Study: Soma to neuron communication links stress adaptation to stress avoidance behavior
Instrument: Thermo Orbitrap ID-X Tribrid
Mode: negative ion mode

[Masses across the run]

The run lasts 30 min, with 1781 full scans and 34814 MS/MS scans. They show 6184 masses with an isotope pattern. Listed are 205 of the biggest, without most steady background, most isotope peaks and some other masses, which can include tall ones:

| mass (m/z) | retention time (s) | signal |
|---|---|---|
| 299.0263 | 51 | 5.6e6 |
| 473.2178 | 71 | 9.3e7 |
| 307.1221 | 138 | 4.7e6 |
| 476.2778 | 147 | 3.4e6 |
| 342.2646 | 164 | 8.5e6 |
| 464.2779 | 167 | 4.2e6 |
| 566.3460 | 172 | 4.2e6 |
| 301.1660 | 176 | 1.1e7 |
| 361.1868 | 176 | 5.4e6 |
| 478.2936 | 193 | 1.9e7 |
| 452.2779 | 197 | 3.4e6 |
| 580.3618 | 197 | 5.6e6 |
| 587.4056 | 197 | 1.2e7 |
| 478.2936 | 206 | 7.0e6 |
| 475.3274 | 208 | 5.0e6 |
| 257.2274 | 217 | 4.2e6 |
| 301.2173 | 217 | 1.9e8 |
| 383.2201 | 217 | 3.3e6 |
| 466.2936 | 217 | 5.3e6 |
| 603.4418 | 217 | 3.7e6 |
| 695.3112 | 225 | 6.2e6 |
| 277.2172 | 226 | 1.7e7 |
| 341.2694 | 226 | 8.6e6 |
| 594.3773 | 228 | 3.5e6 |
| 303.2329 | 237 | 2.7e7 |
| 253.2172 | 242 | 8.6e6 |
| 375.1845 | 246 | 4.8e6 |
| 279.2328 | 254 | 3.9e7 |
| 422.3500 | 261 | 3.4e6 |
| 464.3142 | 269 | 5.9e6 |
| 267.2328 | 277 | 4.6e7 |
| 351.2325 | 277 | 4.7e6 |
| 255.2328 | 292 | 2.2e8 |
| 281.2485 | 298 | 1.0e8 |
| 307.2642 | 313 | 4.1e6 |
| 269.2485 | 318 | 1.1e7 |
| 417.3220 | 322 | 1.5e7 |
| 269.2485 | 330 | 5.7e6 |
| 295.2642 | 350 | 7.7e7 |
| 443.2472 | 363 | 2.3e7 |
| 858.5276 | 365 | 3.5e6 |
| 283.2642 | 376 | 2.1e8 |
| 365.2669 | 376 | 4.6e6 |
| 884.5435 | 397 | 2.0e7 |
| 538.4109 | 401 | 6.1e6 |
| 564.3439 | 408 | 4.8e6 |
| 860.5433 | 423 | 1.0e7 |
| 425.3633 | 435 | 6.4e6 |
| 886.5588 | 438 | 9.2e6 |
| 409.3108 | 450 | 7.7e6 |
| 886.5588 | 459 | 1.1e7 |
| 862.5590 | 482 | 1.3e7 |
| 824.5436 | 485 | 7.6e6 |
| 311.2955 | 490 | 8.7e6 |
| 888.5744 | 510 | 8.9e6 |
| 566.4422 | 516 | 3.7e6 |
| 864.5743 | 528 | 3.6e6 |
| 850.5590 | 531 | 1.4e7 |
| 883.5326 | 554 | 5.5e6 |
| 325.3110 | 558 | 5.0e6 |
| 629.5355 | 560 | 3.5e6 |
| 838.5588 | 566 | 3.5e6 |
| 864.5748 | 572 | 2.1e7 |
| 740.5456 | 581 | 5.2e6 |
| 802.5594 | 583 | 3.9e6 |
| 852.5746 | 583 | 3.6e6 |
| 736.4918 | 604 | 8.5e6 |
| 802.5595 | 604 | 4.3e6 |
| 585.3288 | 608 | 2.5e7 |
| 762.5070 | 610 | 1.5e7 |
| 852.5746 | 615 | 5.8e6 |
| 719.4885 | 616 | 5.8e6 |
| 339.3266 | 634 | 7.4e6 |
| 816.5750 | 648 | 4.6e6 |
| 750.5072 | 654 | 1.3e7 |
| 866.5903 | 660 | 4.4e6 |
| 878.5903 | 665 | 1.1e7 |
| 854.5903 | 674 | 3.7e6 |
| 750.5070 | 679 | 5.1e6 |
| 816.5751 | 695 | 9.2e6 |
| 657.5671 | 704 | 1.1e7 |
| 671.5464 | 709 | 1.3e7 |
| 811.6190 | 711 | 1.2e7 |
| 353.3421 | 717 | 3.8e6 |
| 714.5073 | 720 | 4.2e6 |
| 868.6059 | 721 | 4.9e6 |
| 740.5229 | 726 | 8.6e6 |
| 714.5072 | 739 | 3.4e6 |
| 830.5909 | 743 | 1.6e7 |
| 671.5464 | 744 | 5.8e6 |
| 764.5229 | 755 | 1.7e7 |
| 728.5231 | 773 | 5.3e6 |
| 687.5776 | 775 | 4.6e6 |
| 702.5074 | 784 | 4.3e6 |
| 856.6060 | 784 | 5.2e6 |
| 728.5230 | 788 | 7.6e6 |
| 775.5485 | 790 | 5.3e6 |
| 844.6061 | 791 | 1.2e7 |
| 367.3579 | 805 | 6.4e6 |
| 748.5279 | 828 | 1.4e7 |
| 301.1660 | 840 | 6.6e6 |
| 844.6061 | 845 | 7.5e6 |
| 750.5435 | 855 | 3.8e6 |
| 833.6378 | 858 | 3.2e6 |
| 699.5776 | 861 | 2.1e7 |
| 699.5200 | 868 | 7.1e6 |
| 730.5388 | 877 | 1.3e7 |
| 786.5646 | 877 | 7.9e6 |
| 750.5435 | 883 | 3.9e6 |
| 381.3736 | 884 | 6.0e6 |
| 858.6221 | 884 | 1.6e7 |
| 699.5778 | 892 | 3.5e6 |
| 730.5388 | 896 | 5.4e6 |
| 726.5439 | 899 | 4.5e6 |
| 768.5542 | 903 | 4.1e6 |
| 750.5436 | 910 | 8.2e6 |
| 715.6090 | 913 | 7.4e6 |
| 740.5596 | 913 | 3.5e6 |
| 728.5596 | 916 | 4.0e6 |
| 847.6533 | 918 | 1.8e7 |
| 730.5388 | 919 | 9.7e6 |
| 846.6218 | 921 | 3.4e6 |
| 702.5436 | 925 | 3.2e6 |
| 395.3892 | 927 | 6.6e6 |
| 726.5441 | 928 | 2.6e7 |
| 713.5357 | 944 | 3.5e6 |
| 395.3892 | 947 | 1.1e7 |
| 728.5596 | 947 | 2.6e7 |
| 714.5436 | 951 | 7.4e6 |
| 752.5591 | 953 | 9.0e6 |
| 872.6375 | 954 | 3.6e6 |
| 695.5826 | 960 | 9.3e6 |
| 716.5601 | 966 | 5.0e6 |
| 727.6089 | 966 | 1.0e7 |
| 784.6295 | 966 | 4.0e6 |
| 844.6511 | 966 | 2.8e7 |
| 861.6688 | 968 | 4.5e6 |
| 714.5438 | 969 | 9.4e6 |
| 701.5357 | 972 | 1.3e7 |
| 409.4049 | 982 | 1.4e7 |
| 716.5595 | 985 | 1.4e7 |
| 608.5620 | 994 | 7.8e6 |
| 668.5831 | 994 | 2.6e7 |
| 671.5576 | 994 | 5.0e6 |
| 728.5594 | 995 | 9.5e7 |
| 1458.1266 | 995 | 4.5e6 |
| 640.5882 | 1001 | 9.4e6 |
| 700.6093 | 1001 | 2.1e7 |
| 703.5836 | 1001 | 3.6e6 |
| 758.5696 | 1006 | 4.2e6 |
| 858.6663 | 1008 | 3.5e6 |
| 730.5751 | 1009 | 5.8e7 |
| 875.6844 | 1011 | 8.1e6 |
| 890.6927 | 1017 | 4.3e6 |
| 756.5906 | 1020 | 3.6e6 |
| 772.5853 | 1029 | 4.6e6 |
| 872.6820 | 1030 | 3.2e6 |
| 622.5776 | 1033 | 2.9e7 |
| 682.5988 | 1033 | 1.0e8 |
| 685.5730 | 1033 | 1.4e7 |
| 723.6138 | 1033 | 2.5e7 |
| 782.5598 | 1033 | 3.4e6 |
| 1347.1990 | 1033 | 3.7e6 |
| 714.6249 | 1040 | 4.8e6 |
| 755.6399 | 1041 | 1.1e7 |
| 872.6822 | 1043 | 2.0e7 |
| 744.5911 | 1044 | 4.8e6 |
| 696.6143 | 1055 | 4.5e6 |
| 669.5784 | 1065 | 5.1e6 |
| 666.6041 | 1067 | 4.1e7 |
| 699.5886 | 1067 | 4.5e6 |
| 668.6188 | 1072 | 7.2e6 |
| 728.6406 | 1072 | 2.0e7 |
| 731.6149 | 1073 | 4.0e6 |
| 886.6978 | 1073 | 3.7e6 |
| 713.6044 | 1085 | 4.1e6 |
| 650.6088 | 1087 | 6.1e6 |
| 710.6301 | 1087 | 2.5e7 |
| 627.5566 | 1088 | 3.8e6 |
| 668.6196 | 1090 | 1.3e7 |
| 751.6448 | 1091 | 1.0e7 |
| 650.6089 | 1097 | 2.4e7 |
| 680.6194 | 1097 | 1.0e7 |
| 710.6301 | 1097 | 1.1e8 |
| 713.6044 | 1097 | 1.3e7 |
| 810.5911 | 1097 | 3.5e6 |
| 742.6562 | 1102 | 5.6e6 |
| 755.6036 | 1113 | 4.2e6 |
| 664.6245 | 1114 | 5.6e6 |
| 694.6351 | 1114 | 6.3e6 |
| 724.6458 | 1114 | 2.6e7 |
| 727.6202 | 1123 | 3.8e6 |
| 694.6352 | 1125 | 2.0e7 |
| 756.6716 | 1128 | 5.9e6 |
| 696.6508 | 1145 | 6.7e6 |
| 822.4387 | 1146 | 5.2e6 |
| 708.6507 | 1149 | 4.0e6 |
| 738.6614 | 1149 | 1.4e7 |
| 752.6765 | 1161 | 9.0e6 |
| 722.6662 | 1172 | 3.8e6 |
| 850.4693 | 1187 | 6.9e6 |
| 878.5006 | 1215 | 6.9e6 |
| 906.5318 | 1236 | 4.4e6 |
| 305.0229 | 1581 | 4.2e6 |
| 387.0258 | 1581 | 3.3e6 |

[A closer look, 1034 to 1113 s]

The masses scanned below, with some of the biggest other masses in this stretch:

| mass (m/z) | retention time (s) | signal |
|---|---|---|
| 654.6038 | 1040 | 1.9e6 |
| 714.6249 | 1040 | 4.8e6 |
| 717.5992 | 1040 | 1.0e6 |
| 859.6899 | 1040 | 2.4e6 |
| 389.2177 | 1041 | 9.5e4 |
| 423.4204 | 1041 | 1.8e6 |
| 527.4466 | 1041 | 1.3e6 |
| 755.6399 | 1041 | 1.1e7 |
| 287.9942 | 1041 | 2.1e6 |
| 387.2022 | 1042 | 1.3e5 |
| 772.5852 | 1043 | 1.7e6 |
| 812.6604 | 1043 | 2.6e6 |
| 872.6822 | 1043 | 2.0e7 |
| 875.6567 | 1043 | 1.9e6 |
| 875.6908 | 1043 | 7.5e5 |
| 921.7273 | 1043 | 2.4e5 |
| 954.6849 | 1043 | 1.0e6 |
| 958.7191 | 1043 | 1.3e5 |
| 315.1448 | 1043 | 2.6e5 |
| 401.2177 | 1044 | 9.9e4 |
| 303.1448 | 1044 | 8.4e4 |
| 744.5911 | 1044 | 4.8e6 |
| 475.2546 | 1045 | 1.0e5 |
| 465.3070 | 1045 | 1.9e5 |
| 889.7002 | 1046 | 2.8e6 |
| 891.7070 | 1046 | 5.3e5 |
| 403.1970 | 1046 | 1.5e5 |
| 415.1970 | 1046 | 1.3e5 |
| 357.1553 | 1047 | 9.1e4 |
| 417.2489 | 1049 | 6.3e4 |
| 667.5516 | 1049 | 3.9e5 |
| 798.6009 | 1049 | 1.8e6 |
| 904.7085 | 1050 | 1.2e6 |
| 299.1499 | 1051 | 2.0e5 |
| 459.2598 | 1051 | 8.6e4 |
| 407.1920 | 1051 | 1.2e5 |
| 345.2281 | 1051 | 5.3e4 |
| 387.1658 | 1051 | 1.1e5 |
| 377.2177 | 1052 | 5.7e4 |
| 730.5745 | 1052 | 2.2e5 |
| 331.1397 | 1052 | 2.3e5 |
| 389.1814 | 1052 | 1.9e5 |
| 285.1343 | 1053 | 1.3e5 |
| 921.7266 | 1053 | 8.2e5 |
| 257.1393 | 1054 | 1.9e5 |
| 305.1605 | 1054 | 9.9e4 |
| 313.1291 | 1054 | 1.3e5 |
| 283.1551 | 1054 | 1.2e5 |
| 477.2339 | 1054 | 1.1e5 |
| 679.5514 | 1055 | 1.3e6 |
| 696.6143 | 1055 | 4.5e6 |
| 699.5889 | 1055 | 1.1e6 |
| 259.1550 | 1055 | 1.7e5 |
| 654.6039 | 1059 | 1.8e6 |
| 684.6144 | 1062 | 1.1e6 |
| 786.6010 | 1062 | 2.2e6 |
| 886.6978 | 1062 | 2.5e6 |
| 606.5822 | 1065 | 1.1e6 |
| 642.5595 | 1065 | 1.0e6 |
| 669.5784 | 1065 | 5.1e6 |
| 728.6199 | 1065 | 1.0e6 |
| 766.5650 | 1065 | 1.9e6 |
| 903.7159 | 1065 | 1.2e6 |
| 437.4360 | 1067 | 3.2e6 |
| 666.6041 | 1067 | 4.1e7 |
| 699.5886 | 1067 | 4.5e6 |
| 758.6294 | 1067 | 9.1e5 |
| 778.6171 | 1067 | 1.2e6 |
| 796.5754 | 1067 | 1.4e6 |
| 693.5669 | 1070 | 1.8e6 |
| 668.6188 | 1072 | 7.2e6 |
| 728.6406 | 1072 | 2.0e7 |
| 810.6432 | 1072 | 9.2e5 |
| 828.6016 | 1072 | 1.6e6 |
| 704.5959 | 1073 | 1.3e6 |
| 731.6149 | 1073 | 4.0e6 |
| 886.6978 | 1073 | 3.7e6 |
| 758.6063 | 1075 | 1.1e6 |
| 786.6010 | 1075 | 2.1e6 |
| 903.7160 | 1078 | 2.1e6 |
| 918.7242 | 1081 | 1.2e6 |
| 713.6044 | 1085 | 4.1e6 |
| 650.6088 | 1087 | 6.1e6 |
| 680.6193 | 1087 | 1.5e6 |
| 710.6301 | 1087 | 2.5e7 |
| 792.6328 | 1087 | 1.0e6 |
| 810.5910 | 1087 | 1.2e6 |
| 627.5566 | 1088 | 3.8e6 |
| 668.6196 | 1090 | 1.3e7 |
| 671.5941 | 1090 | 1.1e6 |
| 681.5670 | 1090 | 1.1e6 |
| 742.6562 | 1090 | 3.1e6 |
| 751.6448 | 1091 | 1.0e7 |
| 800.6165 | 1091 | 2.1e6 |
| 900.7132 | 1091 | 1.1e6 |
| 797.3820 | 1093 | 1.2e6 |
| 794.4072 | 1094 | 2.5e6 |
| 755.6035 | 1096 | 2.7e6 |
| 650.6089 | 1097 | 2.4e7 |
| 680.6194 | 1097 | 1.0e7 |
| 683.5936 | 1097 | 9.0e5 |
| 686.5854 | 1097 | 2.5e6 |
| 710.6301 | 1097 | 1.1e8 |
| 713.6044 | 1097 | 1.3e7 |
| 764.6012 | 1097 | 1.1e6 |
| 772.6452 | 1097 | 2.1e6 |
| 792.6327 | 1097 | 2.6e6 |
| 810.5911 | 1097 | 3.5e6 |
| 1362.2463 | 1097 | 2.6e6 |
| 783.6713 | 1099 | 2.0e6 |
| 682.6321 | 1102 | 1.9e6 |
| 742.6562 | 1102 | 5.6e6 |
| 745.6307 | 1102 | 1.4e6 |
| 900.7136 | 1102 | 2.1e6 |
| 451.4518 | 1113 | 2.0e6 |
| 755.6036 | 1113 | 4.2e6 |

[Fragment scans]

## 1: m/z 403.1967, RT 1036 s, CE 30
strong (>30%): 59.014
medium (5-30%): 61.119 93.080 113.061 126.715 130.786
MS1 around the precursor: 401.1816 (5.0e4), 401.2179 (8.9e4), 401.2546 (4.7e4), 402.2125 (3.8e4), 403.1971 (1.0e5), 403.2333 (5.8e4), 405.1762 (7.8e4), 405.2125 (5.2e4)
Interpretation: Ion formula probably C19H31O9-. (p = 0.64).
Peak formulas, by exact mass: 113.061 C6H9O2-; 59.014 C2H3O2-

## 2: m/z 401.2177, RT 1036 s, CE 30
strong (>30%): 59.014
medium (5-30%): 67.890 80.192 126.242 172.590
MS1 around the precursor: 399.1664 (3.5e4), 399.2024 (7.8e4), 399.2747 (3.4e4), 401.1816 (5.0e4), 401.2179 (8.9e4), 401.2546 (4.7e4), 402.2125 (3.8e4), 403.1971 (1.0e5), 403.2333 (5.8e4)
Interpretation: Composition C20H33O8-; not identified further. This scan alone may not settle the call. (p = 0.96) The spectrum may be mixed.
Peak formulas, by exact mass: 59.014 C2H3O2-

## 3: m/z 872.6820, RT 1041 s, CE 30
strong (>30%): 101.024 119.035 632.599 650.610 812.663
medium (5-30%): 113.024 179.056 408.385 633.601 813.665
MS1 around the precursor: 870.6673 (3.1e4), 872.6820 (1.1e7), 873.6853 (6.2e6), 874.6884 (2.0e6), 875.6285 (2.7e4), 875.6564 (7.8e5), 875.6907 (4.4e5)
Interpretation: C49H94NO11-; most likely C47H91NO9 as [M+CH3COO]-. No structure assigned. (p = 0.99). Likely class: Sphingolipids.
Peak formulas, by exact mass: 812.663 C47H90NO9- (loss of C2H4O2); 650.610 C41H80NO4-; 632.599 C41H78NO3-; 408.385 C26H50NO2-; 179.056 C6H11O6-; 119.035 C4H7O4-; 113.024 C5H5O3-; 101.024 C4H5O3-

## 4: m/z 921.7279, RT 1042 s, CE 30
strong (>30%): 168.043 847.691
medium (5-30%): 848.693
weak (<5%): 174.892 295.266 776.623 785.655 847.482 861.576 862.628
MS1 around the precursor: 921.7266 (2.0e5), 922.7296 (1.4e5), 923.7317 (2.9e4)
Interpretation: A weak lead: SM 43:0;O4, C48H99N2O8P, [M+CH3COO]-. (p = 0.65).
Peak formulas, by exact mass: 847.691 C47H96N2O8P- (loss of C3H6O2); 168.043 C4H11NO4P-

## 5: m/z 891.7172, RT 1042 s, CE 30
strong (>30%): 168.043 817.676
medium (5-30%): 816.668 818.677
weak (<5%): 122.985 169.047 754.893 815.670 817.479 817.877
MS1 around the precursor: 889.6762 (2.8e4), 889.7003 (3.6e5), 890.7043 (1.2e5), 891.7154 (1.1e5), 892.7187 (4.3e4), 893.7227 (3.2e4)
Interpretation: Composition C49H100N2O9P-; not identified further.

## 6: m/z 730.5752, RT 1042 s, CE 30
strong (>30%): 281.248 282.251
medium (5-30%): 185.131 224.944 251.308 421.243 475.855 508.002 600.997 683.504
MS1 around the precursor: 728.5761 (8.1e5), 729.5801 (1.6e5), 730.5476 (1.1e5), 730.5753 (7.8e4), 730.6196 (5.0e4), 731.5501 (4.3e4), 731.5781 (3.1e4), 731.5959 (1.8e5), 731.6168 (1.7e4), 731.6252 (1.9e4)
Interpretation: A weak lead: PC O-33:1, C41H82NO7P, [M-H]-. Some main peaks are unassigned, so the spectrum may be mixed. The spectrum may be mixed.

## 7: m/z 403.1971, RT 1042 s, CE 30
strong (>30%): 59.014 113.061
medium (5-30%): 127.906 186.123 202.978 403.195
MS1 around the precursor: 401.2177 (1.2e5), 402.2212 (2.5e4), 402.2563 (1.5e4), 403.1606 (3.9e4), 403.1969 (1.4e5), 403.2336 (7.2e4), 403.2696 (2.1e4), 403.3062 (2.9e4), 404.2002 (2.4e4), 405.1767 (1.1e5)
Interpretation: Composition C19H31O9-; not identified further. This scan alone may not settle the call. (p = 0.97) The spectrum may be mixed.
Peak formulas, by exact mass: 403.195 precursor; 113.061 C6H9O2-; 59.014 C2H3O2-

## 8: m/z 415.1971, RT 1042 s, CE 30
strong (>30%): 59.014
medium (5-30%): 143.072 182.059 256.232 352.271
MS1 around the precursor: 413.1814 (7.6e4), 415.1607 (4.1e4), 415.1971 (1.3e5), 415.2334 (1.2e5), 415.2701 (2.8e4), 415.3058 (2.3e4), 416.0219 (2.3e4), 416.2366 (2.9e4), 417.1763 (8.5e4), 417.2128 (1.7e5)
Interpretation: Composition C20H31O9-; not identified further. This scan alone may not settle the call. (p = 0.94) The spectrum may be mixed.
Peak formulas, by exact mass: 182.059 C9H10O4-•; 143.072 C7H11O3-; 59.014 C2H3O2-

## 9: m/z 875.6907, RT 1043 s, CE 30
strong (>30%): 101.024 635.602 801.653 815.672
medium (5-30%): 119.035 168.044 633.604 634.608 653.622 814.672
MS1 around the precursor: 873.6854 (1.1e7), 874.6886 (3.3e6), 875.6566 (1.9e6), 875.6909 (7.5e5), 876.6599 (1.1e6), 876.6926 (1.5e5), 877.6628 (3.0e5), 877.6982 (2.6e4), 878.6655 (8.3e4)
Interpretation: Mass differences fit C2H4O2 to 815.672. The spectrum may be mixed.

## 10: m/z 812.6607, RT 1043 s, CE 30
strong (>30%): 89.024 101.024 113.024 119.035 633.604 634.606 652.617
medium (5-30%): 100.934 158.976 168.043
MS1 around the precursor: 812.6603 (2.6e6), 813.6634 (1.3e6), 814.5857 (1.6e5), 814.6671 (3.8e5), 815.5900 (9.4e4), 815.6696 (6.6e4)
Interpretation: Comes out with scan 3, and together they fit one molecule, C47H91NO9, as [M+CH3COO]- there and [M-H]- here. Likely the lipid HexCer 41:1;O3 (C47H91NO9, [M-H]-). (p = 0.82).
Peak formulas, by exact mass: 652.617 C45H80O2-•; 634.606 C45H78O-•; 168.043 C8H8O4-•; 119.035 C4H7O4-; 113.024 C5H5O3-; 101.024 C4H5O3-; 89.024 C3H5O3-

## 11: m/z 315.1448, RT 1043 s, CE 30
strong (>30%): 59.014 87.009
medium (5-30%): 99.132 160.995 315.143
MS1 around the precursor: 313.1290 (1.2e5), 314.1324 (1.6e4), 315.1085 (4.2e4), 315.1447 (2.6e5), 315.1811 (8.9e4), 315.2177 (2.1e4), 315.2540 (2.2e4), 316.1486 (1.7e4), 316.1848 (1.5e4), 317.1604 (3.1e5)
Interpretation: Composition C15H23O7-; not identified further. This scan alone may not settle the call. (p = 0.91).
Peak formulas, by exact mass: 315.143 precursor; 87.009 C3H3O3-; 59.014 C2H3O2-

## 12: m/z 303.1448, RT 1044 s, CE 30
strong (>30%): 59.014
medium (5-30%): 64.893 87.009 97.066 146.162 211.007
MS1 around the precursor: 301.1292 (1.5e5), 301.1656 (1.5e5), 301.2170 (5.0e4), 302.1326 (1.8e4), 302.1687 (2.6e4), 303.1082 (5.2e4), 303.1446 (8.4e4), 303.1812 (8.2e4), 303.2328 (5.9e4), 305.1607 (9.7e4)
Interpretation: Composition C14H23O7-; not identified further. This scan alone may not settle the call. (p = 0.96) The spectrum may be mixed.
Peak formulas, by exact mass: 97.066 C6H9O-; 87.009 C3H3O3-; 59.014 C2H3O2-

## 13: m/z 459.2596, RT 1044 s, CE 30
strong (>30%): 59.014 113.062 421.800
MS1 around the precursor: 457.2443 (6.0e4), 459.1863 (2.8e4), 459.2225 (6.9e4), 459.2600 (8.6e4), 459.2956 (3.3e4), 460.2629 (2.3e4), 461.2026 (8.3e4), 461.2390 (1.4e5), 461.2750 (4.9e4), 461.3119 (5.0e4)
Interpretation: Ion formula probably C23H39O9-. (p = 0.64) The spectrum may be mixed.
Peak formulas, by exact mass: 113.062 C6H9O2-; 59.014 C2H3O2-

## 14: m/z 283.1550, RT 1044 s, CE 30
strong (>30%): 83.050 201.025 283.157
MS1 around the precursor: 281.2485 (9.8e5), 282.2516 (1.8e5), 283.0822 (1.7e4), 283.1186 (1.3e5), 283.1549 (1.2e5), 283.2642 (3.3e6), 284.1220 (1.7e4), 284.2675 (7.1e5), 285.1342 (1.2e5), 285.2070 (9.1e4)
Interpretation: Composition C15H23O5-; not identified further. This scan alone may not settle the call. (p = 0.96) The spectrum may be mixed.
Peak formulas, by exact mass: 283.157 precursor; 83.050 C5H7O-

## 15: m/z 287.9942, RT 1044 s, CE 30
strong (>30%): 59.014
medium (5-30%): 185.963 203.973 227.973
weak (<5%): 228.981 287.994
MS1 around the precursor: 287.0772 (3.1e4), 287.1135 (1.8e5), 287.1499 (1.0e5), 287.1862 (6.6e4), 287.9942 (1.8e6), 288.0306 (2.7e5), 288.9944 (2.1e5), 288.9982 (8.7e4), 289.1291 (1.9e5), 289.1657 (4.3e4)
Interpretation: Formula candidates: C8H8N3O5P2- 0.65; C6H11NO8PS- 0.18. Top candidate: [M-H]- of C8H9N3O5P2. Under C8H8N3O5P2-: fragments: 227.973 C6H4N3O3P2-, 203.973 C4H4N3O3P2-, 59.014 C2H3O2-. Mass differences fit C2H4O2 to 227.973.

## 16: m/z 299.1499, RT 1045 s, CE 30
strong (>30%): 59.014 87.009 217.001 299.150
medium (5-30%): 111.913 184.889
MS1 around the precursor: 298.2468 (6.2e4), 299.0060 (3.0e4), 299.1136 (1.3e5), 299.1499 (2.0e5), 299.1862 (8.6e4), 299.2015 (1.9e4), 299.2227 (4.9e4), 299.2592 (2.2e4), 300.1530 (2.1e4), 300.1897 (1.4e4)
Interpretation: Ion formula probably C15H23O6-. Another ion of the same compound would help confirm this. (p = 0.87) The spectrum may be mixed.
Peak formulas, by exact mass: 299.150 precursor; 87.009 C3H3O3-; 59.014 C2H3O2-

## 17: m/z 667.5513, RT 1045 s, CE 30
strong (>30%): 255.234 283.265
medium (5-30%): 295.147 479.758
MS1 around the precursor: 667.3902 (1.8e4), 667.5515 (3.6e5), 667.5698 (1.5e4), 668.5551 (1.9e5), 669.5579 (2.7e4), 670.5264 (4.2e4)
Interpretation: Ion formula probably C40H75O7-.

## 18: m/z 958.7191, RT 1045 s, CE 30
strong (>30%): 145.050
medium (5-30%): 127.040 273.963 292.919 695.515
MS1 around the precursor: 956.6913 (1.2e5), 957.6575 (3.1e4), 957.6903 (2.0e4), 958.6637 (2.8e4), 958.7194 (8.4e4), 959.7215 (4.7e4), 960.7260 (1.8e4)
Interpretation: No annotation.

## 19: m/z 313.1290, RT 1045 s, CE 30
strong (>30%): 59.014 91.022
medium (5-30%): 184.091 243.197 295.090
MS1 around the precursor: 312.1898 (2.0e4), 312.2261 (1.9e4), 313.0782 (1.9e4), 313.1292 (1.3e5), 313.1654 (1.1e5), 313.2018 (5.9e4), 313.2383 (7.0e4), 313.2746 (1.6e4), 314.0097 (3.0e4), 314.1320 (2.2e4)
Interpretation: Composition C15H21O7-; not identified further. Another ion of the same compound would help confirm this. The spectrum may be mixed.

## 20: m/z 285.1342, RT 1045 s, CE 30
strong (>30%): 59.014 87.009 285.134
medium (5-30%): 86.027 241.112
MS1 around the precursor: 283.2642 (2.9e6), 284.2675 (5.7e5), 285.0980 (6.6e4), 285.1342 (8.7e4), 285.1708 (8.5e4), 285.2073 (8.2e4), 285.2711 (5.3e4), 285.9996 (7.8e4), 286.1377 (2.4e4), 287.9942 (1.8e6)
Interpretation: C14H21O6-; most likely C14H22O6 as [M-H]-. No structure assigned. (p = 0.72) The spectrum may be mixed.
Peak formulas, by exact mass: 285.134 precursor; 87.009 C3H3O3-; 59.014 C2H3O2-

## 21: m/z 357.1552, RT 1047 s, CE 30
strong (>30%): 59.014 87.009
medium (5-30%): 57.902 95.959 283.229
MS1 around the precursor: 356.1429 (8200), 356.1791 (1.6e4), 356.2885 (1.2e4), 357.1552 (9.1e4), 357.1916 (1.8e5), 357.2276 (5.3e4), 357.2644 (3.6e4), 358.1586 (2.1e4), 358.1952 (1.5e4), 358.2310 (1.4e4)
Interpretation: Ion formula probably C17H25O8-. (p = 0.85) The spectrum may be mixed.
Peak formulas, by exact mass: 87.009 C3H3O3-; 59.014 C2H3O2-

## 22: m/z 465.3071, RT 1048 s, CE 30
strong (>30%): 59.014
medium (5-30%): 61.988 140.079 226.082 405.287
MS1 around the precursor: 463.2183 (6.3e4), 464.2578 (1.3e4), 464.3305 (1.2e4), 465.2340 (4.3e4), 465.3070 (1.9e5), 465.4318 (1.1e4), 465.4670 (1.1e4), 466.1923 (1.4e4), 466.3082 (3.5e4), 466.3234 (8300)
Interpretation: Mass differences fit C2H4O2 to 405.287.

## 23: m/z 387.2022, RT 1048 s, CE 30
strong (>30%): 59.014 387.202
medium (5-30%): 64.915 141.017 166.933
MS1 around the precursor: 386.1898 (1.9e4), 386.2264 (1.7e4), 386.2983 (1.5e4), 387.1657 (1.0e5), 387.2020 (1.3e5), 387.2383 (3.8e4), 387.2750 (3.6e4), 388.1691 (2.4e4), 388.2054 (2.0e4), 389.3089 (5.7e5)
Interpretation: Ion formula probably C19H31O8-. (p = 0.52) The spectrum may be mixed.
Peak formulas, by exact mass: 387.202 precursor; 59.014 C2H3O2-

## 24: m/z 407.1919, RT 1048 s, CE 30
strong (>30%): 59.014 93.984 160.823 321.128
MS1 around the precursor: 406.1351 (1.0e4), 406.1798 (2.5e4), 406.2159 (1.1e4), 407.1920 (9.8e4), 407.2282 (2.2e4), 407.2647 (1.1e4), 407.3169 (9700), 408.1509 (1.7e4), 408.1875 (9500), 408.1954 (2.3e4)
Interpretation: Ion formula probably C18H31O10-. This scan alone may not settle the call. Some main peaks are unassigned, so the spectrum may be mixed.

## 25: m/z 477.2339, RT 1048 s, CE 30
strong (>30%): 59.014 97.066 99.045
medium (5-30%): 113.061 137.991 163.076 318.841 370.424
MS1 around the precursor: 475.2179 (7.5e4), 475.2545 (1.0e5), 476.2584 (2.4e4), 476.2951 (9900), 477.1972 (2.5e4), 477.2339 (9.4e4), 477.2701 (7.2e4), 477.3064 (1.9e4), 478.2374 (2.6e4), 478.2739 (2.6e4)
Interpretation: Ion formula probably C22H37O11-. (p = 0.62) The spectrum may be mixed.
Peak formulas, by exact mass: 163.076 C10H11O2-; 113.061 C6H9O2-; 99.045 C5H7O2-; 97.066 C6H9O-; 59.014 C2H3O2-

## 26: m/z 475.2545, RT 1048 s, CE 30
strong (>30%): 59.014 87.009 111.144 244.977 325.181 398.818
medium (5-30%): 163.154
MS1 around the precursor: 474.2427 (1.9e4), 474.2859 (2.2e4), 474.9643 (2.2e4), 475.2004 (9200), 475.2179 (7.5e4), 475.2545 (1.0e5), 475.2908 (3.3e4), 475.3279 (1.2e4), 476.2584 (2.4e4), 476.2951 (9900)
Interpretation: Ion formula probably C23H39O10-. This scan alone may not settle the call. (p = 0.83) The spectrum may be mixed.
Peak formulas, by exact mass: 325.181 C21H25O3-; 87.009 C3H3O3-; 59.014 C2H3O2-

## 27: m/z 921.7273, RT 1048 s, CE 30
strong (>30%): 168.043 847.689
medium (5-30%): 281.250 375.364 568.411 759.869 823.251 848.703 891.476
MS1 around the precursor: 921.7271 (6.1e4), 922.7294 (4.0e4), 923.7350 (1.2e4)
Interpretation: A weak lead: SM 43:0;O4, C48H99N2O8P, [M+CH3COO]-. (p = 0.63).
Peak formulas, by exact mass: 847.689 C47H96N2O8P- (loss of C3H6O2); 375.364 C26H47O-; 168.043 C4H11NO4P-

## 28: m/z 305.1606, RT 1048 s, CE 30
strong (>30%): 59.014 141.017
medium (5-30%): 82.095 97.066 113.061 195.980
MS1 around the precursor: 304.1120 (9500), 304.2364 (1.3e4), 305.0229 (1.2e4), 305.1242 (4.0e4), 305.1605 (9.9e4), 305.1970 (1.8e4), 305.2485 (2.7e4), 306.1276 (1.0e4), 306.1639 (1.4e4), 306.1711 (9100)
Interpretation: Ion formula probably C14H25O7-. This scan alone may not settle the call. (p = 0.74).
Peak formulas, by exact mass: 113.061 C6H9O2-; 97.066 C6H9O-; 59.014 C2H3O2-

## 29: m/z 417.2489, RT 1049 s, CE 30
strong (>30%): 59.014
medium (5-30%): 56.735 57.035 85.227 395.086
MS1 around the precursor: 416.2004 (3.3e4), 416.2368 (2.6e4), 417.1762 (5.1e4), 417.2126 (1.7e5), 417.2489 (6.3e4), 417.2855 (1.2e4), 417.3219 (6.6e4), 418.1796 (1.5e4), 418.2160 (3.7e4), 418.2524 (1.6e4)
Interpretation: Ion formula probably C21H37O8-. (p = 0.90) The spectrum may be mixed.
Peak formulas, by exact mass: 59.014 C2H3O2-; 57.035 C3H5O-

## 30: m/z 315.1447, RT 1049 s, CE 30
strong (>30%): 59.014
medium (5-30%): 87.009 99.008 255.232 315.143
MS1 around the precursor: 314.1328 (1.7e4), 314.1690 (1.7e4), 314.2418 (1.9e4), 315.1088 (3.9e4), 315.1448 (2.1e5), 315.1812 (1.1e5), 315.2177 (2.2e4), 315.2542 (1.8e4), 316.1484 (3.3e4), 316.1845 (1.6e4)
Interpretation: Composition C15H23O7-; not identified further. This scan alone may not settle the call. (p = 0.91).
Peak formulas, by exact mass: 315.143 precursor; 99.008 C4H3O3-; 87.009 C3H3O3-; 59.014 C2H3O2-

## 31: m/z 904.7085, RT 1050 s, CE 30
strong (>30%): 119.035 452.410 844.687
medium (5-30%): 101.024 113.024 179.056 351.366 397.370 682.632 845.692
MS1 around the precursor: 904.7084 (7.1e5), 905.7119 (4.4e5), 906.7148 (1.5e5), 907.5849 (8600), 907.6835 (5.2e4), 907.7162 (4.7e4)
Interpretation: C50H98NO12-; most likely C48H95NO10 as [M+CH3COO]-. No structure assigned. (p = 0.96).
Peak formulas, by exact mass: 844.687 C48H94NO10- (loss of C2H4O2); 452.410 C28H54NO3-; 397.370 C25H49O3-; 179.056 C6H11O6-; 119.035 C4H7O4-; 113.024 C5H5O3-; 101.024 C4H5O3-

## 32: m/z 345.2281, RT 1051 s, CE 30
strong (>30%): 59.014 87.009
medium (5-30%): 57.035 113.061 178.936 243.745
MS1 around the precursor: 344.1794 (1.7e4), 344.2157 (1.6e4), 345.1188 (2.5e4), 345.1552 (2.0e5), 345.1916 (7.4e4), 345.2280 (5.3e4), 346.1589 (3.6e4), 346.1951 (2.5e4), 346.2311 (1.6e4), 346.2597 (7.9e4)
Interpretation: Ion formula probably C18H33O6-. (p = 0.85) The spectrum may be mixed.
Peak formulas, by exact mass: 113.061 C6H9O2-; 87.009 C3H3O3-; 59.014 C2H3O2-; 57.035 C3H5O-

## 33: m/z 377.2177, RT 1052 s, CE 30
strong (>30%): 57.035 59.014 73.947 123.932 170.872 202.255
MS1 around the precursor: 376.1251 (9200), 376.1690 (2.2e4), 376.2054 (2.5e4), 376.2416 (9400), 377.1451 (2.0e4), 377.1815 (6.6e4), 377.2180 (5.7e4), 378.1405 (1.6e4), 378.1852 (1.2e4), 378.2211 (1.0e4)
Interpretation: Ion formula probably C18H33O8-. Some main peaks are unassigned, so the spectrum may be mixed. The spectrum may be mixed.

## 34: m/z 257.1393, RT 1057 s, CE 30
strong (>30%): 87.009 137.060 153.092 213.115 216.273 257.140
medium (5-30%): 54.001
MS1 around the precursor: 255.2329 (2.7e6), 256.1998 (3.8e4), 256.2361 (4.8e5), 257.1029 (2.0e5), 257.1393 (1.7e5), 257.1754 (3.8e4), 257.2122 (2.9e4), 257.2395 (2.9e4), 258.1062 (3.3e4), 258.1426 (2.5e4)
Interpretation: Composition C13H21O5-; not identified further. (p = 0.97).
Peak formulas, by exact mass: 257.140 precursor; 153.092 C9H13O2-; 137.060 C8H9O2-; 87.009 C3H3O3-

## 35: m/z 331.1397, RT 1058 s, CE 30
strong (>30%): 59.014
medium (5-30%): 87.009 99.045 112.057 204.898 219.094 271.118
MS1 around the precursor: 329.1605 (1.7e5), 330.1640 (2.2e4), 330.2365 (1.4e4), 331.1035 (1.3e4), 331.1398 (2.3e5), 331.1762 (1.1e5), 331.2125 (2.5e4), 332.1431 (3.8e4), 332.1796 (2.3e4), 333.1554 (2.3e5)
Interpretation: Composition C15H23O8-; not identified further. (p = 0.99).
Peak formulas, by exact mass: 271.118 C13H19O6- (loss of C2H4O2); 99.045 C5H7O2-; 87.009 C3H3O3-; 59.014 C2H3O2-

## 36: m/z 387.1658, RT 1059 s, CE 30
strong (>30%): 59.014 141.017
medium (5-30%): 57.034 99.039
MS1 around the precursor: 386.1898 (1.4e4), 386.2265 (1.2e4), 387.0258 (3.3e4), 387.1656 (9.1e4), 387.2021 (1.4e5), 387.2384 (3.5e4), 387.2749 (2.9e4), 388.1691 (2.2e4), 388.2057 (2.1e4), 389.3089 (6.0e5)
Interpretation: Composition C18H27O9-; not identified further. (p = 0.91).
Peak formulas, by exact mass: 59.014 C2H3O2-; 57.034 C3H5O-

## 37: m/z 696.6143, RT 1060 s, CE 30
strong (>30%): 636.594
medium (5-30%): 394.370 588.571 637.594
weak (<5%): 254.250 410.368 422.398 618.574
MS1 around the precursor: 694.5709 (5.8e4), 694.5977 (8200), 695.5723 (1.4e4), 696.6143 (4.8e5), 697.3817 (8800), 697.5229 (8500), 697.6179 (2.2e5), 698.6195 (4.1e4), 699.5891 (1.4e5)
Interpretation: Composition C42H82NO6-; not identified further. (p = 1.00).
Peak formulas, by exact mass: 636.594 C40H78NO4- (loss of C2H4O2); 588.571 C39H74NO2-; 394.370 C25H48NO2-

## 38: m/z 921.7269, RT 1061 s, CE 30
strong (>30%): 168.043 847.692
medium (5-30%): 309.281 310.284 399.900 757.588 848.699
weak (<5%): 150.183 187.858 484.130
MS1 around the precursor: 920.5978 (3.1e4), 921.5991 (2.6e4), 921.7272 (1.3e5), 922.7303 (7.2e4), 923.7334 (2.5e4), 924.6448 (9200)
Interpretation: Composition C50H102N2O10P-; not identified further. (p = 0.97). Likely class: Sphingolipids.
Peak formulas, by exact mass: 847.692 C47H96N2O8P- (loss of C3H6O2); 309.281 C20H37O2-; 168.043 C4H11NO4P-

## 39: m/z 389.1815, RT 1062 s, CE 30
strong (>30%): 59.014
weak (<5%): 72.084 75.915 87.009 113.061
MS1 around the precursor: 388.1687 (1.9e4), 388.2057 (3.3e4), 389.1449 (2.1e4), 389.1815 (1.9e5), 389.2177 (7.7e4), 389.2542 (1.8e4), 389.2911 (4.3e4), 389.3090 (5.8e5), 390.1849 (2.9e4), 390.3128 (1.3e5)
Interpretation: Composition C18H29O9-; not identified further. (p = 0.98).
Peak formulas, by exact mass: 87.009 C3H3O3-; 59.014 C2H3O2-

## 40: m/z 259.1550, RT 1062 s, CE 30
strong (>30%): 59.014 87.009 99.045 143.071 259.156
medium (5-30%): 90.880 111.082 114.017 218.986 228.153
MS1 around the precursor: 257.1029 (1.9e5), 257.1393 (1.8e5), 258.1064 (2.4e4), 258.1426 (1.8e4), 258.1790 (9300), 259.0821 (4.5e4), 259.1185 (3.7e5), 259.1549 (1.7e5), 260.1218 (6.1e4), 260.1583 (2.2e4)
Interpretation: Composition C13H23O5-; not identified further. (p = 1.00).
Peak formulas, by exact mass: 259.156 precursor; 143.071 C7H11O3-; 111.082 C7H11O-; 99.045 C5H7O2-; 87.009 C3H3O3-; 59.014 C2H3O2-

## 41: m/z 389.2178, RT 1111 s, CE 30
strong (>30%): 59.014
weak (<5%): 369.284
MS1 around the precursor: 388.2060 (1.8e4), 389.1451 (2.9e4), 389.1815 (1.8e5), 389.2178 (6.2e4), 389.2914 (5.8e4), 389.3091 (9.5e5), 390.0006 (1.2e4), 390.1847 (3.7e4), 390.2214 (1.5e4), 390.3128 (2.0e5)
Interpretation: Composition C19H33O8-; not identified further. (p = 0.95) The spectrum may be mixed.
Peak formulas, by exact mass: 59.014 C2H3O2-

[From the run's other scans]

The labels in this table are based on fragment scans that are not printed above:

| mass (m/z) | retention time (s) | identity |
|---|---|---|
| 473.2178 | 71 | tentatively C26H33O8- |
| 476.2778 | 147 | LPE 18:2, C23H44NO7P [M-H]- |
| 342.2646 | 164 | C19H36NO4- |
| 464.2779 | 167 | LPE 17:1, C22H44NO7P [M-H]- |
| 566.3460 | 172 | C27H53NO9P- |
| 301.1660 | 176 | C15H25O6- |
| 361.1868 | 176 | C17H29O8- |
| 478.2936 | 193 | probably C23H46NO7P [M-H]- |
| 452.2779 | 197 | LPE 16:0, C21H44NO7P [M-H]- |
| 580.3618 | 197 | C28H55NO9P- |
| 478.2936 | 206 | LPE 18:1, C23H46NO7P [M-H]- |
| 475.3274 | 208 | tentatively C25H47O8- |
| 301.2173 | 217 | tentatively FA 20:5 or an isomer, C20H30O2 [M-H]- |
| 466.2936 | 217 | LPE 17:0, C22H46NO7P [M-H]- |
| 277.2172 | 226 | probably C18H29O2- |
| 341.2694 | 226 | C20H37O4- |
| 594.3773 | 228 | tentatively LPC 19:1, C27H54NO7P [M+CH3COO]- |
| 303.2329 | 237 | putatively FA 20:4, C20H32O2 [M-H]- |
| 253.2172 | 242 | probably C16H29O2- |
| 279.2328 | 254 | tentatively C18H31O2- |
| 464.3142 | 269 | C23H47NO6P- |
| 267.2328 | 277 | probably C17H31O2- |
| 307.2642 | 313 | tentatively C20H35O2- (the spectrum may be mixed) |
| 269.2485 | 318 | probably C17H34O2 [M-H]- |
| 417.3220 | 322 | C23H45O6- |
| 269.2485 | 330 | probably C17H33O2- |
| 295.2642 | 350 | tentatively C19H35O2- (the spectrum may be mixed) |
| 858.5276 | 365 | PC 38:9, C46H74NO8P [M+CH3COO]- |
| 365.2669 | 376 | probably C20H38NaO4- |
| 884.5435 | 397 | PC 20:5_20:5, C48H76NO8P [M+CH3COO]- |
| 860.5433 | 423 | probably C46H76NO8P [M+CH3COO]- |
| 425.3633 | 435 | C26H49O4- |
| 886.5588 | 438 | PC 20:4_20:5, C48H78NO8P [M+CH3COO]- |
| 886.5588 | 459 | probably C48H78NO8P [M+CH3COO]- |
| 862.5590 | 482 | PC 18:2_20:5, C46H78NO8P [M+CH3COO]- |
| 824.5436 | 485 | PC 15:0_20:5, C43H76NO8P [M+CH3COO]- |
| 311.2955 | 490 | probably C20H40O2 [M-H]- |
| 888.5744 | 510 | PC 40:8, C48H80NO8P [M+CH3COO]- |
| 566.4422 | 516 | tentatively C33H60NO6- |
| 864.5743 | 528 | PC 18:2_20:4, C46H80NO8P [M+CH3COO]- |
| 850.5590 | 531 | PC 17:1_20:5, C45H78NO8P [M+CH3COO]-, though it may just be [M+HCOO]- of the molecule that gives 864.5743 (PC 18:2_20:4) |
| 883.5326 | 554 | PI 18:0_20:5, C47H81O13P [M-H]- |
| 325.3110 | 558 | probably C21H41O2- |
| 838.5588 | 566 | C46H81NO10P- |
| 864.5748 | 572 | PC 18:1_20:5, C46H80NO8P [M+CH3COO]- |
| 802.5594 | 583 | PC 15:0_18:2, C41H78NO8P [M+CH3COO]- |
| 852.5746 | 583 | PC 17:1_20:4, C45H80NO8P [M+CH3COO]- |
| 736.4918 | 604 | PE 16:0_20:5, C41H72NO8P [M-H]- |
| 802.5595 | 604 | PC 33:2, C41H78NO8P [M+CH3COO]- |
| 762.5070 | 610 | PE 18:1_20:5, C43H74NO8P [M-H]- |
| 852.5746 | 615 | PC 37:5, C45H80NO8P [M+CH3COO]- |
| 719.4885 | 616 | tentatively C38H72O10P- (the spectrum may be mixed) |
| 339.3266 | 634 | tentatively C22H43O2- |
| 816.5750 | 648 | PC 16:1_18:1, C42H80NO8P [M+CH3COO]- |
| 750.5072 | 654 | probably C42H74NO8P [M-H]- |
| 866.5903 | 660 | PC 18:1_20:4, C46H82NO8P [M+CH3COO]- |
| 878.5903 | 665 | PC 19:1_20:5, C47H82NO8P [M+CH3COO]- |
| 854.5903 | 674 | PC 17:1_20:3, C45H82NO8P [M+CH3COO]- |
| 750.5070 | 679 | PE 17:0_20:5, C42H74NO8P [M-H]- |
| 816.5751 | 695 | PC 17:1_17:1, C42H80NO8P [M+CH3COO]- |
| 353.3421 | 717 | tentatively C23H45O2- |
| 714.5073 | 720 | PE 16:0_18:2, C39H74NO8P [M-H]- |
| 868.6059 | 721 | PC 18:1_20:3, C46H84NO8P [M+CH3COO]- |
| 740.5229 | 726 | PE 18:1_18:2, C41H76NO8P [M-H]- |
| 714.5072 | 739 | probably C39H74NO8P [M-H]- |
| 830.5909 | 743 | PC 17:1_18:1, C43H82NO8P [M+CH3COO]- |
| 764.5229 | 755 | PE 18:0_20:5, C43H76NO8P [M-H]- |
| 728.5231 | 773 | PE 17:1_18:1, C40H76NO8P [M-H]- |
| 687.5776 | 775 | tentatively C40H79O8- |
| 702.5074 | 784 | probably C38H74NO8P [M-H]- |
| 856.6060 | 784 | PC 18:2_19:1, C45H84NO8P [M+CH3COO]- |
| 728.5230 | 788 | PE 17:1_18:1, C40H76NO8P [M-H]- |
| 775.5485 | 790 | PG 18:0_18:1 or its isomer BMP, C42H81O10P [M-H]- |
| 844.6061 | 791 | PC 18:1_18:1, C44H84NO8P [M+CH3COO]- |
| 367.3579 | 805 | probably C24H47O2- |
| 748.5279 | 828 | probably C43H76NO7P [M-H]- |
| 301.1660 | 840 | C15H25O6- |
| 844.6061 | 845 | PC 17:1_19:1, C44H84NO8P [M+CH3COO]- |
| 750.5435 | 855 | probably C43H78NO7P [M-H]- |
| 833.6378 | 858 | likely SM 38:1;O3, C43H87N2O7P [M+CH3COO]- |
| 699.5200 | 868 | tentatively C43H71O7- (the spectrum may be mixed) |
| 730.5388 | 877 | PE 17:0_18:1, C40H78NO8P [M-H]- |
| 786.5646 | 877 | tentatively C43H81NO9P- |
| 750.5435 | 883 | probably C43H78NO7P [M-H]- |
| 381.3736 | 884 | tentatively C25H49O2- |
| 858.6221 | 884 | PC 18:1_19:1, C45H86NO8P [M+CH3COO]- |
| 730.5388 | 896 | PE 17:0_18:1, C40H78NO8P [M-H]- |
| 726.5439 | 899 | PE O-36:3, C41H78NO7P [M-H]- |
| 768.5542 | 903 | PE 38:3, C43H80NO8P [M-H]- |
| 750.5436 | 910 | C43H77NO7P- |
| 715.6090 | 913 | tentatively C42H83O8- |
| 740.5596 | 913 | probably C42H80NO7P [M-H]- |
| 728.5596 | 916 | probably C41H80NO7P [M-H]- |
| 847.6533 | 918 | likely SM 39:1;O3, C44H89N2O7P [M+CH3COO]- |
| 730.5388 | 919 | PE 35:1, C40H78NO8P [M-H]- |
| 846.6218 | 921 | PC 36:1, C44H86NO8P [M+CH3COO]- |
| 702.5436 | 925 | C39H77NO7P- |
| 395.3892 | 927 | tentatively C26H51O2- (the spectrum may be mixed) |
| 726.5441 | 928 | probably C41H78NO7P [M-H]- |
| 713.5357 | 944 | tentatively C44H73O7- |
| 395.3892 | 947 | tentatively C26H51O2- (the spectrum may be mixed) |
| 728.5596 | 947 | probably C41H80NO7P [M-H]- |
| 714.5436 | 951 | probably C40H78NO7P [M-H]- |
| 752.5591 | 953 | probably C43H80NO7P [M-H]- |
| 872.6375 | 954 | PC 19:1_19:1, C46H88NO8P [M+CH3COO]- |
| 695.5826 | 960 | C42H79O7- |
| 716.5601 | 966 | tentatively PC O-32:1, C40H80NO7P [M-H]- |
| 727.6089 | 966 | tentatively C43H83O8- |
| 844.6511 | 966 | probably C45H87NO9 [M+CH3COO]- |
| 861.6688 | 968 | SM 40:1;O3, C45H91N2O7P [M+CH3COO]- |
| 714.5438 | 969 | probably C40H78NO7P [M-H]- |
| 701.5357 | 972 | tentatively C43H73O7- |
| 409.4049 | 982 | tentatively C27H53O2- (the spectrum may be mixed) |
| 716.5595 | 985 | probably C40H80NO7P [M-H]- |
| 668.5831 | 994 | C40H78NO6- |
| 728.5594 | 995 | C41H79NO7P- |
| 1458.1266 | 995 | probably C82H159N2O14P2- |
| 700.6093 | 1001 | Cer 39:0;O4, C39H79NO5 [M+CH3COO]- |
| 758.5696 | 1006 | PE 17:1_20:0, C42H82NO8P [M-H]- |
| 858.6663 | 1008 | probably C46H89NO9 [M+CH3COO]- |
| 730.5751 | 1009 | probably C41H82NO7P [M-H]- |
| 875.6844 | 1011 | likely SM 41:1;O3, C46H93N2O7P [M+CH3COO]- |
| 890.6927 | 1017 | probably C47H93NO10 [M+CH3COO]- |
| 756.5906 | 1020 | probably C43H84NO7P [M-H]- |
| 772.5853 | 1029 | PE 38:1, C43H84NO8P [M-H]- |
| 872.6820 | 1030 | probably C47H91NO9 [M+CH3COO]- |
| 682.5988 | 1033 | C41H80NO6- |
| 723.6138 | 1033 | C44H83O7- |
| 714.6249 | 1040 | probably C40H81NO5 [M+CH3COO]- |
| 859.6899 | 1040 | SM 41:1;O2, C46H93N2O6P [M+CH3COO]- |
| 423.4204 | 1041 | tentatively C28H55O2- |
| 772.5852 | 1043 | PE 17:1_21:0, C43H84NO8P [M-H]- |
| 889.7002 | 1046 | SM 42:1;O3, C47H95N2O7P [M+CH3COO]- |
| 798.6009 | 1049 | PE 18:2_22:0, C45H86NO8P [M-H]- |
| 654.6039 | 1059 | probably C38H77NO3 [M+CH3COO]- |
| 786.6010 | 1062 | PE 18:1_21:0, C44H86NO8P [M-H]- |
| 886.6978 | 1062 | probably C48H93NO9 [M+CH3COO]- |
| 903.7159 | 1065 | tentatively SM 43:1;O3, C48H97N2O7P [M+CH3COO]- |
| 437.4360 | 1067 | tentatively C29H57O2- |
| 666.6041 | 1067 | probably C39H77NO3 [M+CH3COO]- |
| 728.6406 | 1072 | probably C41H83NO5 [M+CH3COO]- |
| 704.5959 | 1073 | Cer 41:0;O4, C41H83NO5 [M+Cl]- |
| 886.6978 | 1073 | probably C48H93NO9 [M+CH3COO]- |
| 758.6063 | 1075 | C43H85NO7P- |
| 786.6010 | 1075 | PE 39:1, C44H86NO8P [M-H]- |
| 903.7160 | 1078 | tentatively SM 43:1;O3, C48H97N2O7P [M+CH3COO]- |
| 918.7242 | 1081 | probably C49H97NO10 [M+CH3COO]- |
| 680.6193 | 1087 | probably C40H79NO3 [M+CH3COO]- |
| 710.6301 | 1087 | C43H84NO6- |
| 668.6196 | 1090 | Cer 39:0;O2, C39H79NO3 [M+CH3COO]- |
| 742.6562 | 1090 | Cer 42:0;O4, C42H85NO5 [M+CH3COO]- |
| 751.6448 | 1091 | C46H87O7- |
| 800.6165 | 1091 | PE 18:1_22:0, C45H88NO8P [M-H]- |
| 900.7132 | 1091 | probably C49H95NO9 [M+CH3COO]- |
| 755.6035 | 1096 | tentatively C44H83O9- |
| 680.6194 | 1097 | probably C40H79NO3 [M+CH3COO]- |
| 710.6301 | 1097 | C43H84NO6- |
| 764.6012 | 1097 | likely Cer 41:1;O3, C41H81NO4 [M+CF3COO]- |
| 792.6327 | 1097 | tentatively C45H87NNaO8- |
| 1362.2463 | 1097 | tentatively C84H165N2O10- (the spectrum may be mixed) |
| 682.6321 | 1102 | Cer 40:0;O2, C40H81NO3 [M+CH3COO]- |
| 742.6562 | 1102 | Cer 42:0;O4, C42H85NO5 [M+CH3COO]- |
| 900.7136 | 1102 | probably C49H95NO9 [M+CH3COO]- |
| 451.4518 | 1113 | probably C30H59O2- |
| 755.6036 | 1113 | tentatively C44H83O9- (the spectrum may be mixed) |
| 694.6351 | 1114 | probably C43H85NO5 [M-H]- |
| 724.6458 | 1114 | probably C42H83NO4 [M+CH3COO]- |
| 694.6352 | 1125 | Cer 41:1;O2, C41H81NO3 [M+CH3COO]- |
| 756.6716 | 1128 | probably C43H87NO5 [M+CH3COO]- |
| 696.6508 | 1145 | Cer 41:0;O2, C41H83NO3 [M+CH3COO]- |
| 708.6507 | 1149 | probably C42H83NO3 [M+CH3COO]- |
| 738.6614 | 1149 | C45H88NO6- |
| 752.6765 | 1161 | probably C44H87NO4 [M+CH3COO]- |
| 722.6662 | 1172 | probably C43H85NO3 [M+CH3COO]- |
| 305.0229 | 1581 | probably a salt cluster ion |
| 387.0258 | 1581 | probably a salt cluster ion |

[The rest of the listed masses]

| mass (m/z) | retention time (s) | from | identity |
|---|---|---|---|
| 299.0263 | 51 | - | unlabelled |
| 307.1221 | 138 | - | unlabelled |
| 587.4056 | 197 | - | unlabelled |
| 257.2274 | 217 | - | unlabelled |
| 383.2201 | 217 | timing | probably [M-H+CH3COONa]- of the molecule that gives 301.2173 (tentatively FA 20:5 or an isomer) |
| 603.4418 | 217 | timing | probably [2M-H]- of the molecule that gives 301.2173 (tentatively FA 20:5 or an isomer) |
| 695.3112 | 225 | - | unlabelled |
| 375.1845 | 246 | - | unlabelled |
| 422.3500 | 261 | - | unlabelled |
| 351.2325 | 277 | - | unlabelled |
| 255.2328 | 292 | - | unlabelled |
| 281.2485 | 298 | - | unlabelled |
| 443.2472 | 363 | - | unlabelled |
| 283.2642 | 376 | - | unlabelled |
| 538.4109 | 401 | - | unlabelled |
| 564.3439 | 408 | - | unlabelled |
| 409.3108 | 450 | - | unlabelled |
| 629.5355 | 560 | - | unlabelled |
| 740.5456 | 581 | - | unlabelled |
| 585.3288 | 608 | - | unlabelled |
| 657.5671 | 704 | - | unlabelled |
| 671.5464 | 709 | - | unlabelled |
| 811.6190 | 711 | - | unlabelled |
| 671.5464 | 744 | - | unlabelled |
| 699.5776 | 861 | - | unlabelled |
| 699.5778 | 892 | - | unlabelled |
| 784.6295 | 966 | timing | probably [M-H]- of the molecule that gives 844.6511 (C45H87NO9) |
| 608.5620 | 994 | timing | probably [M-H]- of the molecule that gives 668.5831 (C38H75NO4) |
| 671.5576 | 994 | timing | probably [M+NO3]- of the molecule that gives 668.5831 (C38H75NO4) |
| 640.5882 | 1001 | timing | probably [M-H]- of the molecule that gives 700.6093 (Cer 39:0;O4) |
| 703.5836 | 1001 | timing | probably [M+NO3]- of the molecule that gives 700.6093 (Cer 39:0;O4) |
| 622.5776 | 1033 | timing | probably [M-H]- of the molecule that gives 682.5988 (C39H77NO4) |
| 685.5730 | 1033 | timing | probably [M+NO3]- of the molecule that gives 682.5988 (C39H77NO4) |
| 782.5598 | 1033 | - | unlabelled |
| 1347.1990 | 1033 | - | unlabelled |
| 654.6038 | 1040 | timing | probably [M-H]- of the molecule that gives 714.6249 (C40H81NO5) |
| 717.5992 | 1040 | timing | probably [M+NO3]- of the molecule that gives 714.6249 (C40H81NO5) |
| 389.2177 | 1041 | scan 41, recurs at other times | C19H33O8- (the spectrum may be mixed) (perhaps background, or a peak's tail) |
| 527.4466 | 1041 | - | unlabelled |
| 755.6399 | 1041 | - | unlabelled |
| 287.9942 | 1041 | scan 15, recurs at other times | unlabelled (perhaps background, or a peak's tail) |
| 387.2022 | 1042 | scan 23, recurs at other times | tentatively C19H31O8- (the spectrum may be mixed) (perhaps background, or a peak's tail) |
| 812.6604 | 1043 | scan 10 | likely HexCer 41:1;O3, C47H91NO9 [M-H]- |
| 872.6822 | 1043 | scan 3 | probably C47H91NO9 [M+CH3COO]- |
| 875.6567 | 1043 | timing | probably [M+NO3]- of the molecule that gives 812.6604 (likely HexCer 41:1;O3) |
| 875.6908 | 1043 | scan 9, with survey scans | probably an isotope peak of 872.6822 |
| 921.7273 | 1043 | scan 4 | tentatively SM 43:0;O4, C48H99N2O8P [M+CH3COO]- |
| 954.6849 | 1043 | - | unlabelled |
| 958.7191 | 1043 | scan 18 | unlabelled |
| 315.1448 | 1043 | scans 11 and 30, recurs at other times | probably C15H23O7- (perhaps background, or a peak's tail) |
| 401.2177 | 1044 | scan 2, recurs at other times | probably C20H33O8- (the spectrum may be mixed) (perhaps background, or a peak's tail) |
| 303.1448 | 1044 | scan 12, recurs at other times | probably C14H23O7- (the spectrum may be mixed) (perhaps background, or a peak's tail) |
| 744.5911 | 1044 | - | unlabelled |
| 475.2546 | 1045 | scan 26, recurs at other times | tentatively C23H39O10- (the spectrum may be mixed) (perhaps background, or a peak's tail) |
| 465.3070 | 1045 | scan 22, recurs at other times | unlabelled (perhaps background, or a peak's tail) |
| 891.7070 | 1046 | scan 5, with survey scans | probably an isotope peak of 889.7002, and not the ion that its scan alone suggests |
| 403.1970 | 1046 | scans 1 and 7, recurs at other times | tentatively C19H31O9- (perhaps background, or a peak's tail) |
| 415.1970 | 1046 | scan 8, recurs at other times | probably C20H31O9- (the spectrum may be mixed) (perhaps background, or a peak's tail) |
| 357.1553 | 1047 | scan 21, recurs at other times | tentatively C17H25O8- (the spectrum may be mixed) (perhaps background, or a peak's tail) |
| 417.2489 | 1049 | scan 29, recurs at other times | tentatively C21H37O8- (the spectrum may be mixed) (perhaps background, or a peak's tail) |
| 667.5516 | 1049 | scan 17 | tentatively C40H75O7- |
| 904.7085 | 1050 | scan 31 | probably C48H95NO10 [M+CH3COO]- |
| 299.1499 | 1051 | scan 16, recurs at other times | tentatively C15H23O6- (the spectrum may be mixed) (perhaps background, or a peak's tail) |
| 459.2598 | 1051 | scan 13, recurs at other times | tentatively C23H39O9- (the spectrum may be mixed) (perhaps background, or a peak's tail) |
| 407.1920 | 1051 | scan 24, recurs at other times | tentatively C18H31O10- (the spectrum may be mixed) (perhaps background, or a peak's tail) |
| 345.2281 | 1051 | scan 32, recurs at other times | tentatively C18H33O6- (the spectrum may be mixed) (perhaps background, or a peak's tail) |
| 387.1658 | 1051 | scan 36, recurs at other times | C18H27O9- (perhaps background, or a peak's tail) |
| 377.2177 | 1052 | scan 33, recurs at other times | tentatively C18H33O8- (the spectrum may be mixed) (perhaps background, or a peak's tail) |
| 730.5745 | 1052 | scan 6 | tentatively PC O-33:1, C41H82NO7P [M-H]- (the spectrum may be mixed) |
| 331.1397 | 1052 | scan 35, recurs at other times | C15H23O8- (perhaps background, or a peak's tail) |
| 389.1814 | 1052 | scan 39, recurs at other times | C18H29O9- (perhaps background, or a peak's tail) |
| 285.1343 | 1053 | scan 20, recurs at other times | probably C14H22O6 [M-H]- (the spectrum may be mixed) (perhaps background, or a peak's tail) |
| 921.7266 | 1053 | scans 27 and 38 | tentatively SM 43:0;O4, C48H99N2O8P [M+CH3COO]- |
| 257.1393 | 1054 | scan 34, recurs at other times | C13H21O5- (perhaps background, or a peak's tail) |
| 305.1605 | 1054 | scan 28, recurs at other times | tentatively C14H25O7- (perhaps background, or a peak's tail) |
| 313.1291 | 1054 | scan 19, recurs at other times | probably C15H21O7- (the spectrum may be mixed) (perhaps background, or a peak's tail) |
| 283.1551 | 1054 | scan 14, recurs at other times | probably C15H23O5- (the spectrum may be mixed) (perhaps background, or a peak's tail) |
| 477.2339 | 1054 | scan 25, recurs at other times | tentatively C22H37O11- (the spectrum may be mixed) (perhaps background, or a peak's tail) |
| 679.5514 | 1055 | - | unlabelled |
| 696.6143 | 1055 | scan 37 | C42H82NO6- |
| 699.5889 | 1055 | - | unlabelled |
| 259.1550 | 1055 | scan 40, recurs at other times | C13H23O5- (perhaps background, or a peak's tail) |
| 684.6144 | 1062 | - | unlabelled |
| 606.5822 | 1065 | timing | probably [M-H]- of the molecule that gives 666.6041 (C39H77NO3) |
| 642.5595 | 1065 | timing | probably [M+Cl]- of the molecule that gives 666.6041 (C39H77NO3) |
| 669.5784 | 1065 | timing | probably [M+NO3]- of the molecule that gives 666.6041 (C39H77NO3) |
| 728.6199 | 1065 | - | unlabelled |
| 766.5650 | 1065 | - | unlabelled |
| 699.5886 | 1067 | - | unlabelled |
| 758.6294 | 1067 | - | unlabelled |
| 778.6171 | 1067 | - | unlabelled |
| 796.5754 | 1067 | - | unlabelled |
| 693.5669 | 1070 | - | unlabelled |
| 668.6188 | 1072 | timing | probably [M-H]- of the molecule that gives 704.5959 (Cer 41:0;O4) |
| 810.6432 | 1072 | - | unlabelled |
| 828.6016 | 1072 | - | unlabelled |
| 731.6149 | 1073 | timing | probably [M+NO3]- of the molecule that gives 704.5959 (Cer 41:0;O4) |
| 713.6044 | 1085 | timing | probably [M+NO3]- of the molecule that gives 710.6301 (C41H81NO4) |
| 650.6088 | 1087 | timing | probably [M-H]- of the molecule that gives 710.6301 (C41H81NO4) |
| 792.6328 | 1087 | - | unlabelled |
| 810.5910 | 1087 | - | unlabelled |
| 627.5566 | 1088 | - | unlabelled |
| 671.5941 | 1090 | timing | probably [M+NO3]- of the molecule that gives 668.6196 (Cer 39:0;O2) |
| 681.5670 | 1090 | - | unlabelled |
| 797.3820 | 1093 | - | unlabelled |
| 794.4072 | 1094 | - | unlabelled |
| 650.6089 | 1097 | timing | probably [M-H]- of the molecule that gives 764.6012 (likely Cer 41:1;O3) |
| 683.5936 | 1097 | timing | probably [M+NO3]- of the molecule that gives 680.6194 (C40H79NO3) |
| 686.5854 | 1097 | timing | probably [M+Cl]- of the molecule that gives 764.6012 (likely Cer 41:1;O3) |
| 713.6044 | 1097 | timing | probably [M+NO3]- of the molecule that gives 764.6012 (likely Cer 41:1;O3) |
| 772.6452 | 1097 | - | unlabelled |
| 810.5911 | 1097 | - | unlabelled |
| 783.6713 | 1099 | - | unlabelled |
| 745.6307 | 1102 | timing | probably [M+NO3]- of the molecule that gives 742.6562 (Cer 42:0;O4) |
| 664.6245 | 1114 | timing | probably [M-H]- of the molecule that gives 724.6458 (C42H83NO4) |
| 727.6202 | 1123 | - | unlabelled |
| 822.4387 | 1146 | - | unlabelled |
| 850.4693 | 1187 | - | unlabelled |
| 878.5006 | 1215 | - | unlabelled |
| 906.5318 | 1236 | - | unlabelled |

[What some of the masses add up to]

- At 217 s, 3 masses probably come from one molecule, tentatively FA 20:5 or an isomer (C20H30O2): 301.2173 [M-H]-, 383.2201 [M-H+CH3COONa]- and 603.4418 [2M-H]-.
- At 966 s, 2 masses probably come from one molecule, C45H87NO9: 844.6511 [M+CH3COO]- and 784.6295 [M-H]-.
- At 994 s, 3 masses probably come from one molecule, C38H75NO4: 668.5831 [M+CH3COO]-, 608.5620 [M-H]- and 671.5576 [M+NO3]-.
- At 1001 s, 3 masses probably come from one molecule, Cer 39:0;O4 (C39H79NO5): 700.6093 [M+CH3COO]-, 640.5882 [M-H]- and 703.5836 [M+NO3]-.
- At 1033 s, 3 masses probably come from one molecule, C39H77NO4: 682.5988 [M+CH3COO]-, 622.5776 [M-H]- and 685.5730 [M+NO3]-.
- At 1040 s, 3 masses probably come from one molecule, C40H81NO5: 714.6249 [M+CH3COO]-, 654.6038 [M-H]- and 717.5992 [M+NO3]-.
- At 1043 s, 2 masses probably come from one molecule, likely HexCer 41:1;O3 (C47H91NO9): 812.6604 [M-H]- and 875.6567 [M+NO3]-.
- At 1067 s, 4 masses probably come from one molecule, C39H77NO3: 666.6041 [M+CH3COO]-, 606.5822 [M-H]-, 642.5595 [M+Cl]- and 669.5784 [M+NO3]-.
- At 1073 s, 3 masses probably come from one molecule, Cer 41:0;O4 (C41H83NO5): 704.5959 [M+Cl]-, 668.6188 [M-H]- and 731.6149 [M+NO3]-.
- At 1087 s, 3 masses probably come from one molecule, C41H81NO4: 710.6301 [M+CH3COO]-, 650.6088 [M-H]- and 713.6044 [M+NO3]-.
- At 1090 s, 2 masses probably come from one molecule, Cer 39:0;O2 (C39H79NO3): 668.6196 [M+CH3COO]- and 671.5941 [M+NO3]-.
- At 1097 s, 4 masses probably come from one molecule, likely Cer 41:1;O3 (C41H81NO4): 764.6012 [M+CF3COO]-, 650.6089 [M-H]-, 686.5854 [M+Cl]- and 713.6044 [M+NO3]-.
- At 1097 s, 2 masses probably come from one molecule, C40H79NO3: 680.6194 [M+CH3COO]- and 683.5936 [M+NO3]-.
- At 1102 s, 2 masses probably come from one molecule, Cer 42:0;O4 (C42H85NO5): 742.6562 [M+CH3COO]- and 745.6307 [M+NO3]-.
- At 1114 s, 2 masses probably come from one molecule, C42H83NO4: 724.6458 [M+CH3COO]- and 664.6245 [M-H]-.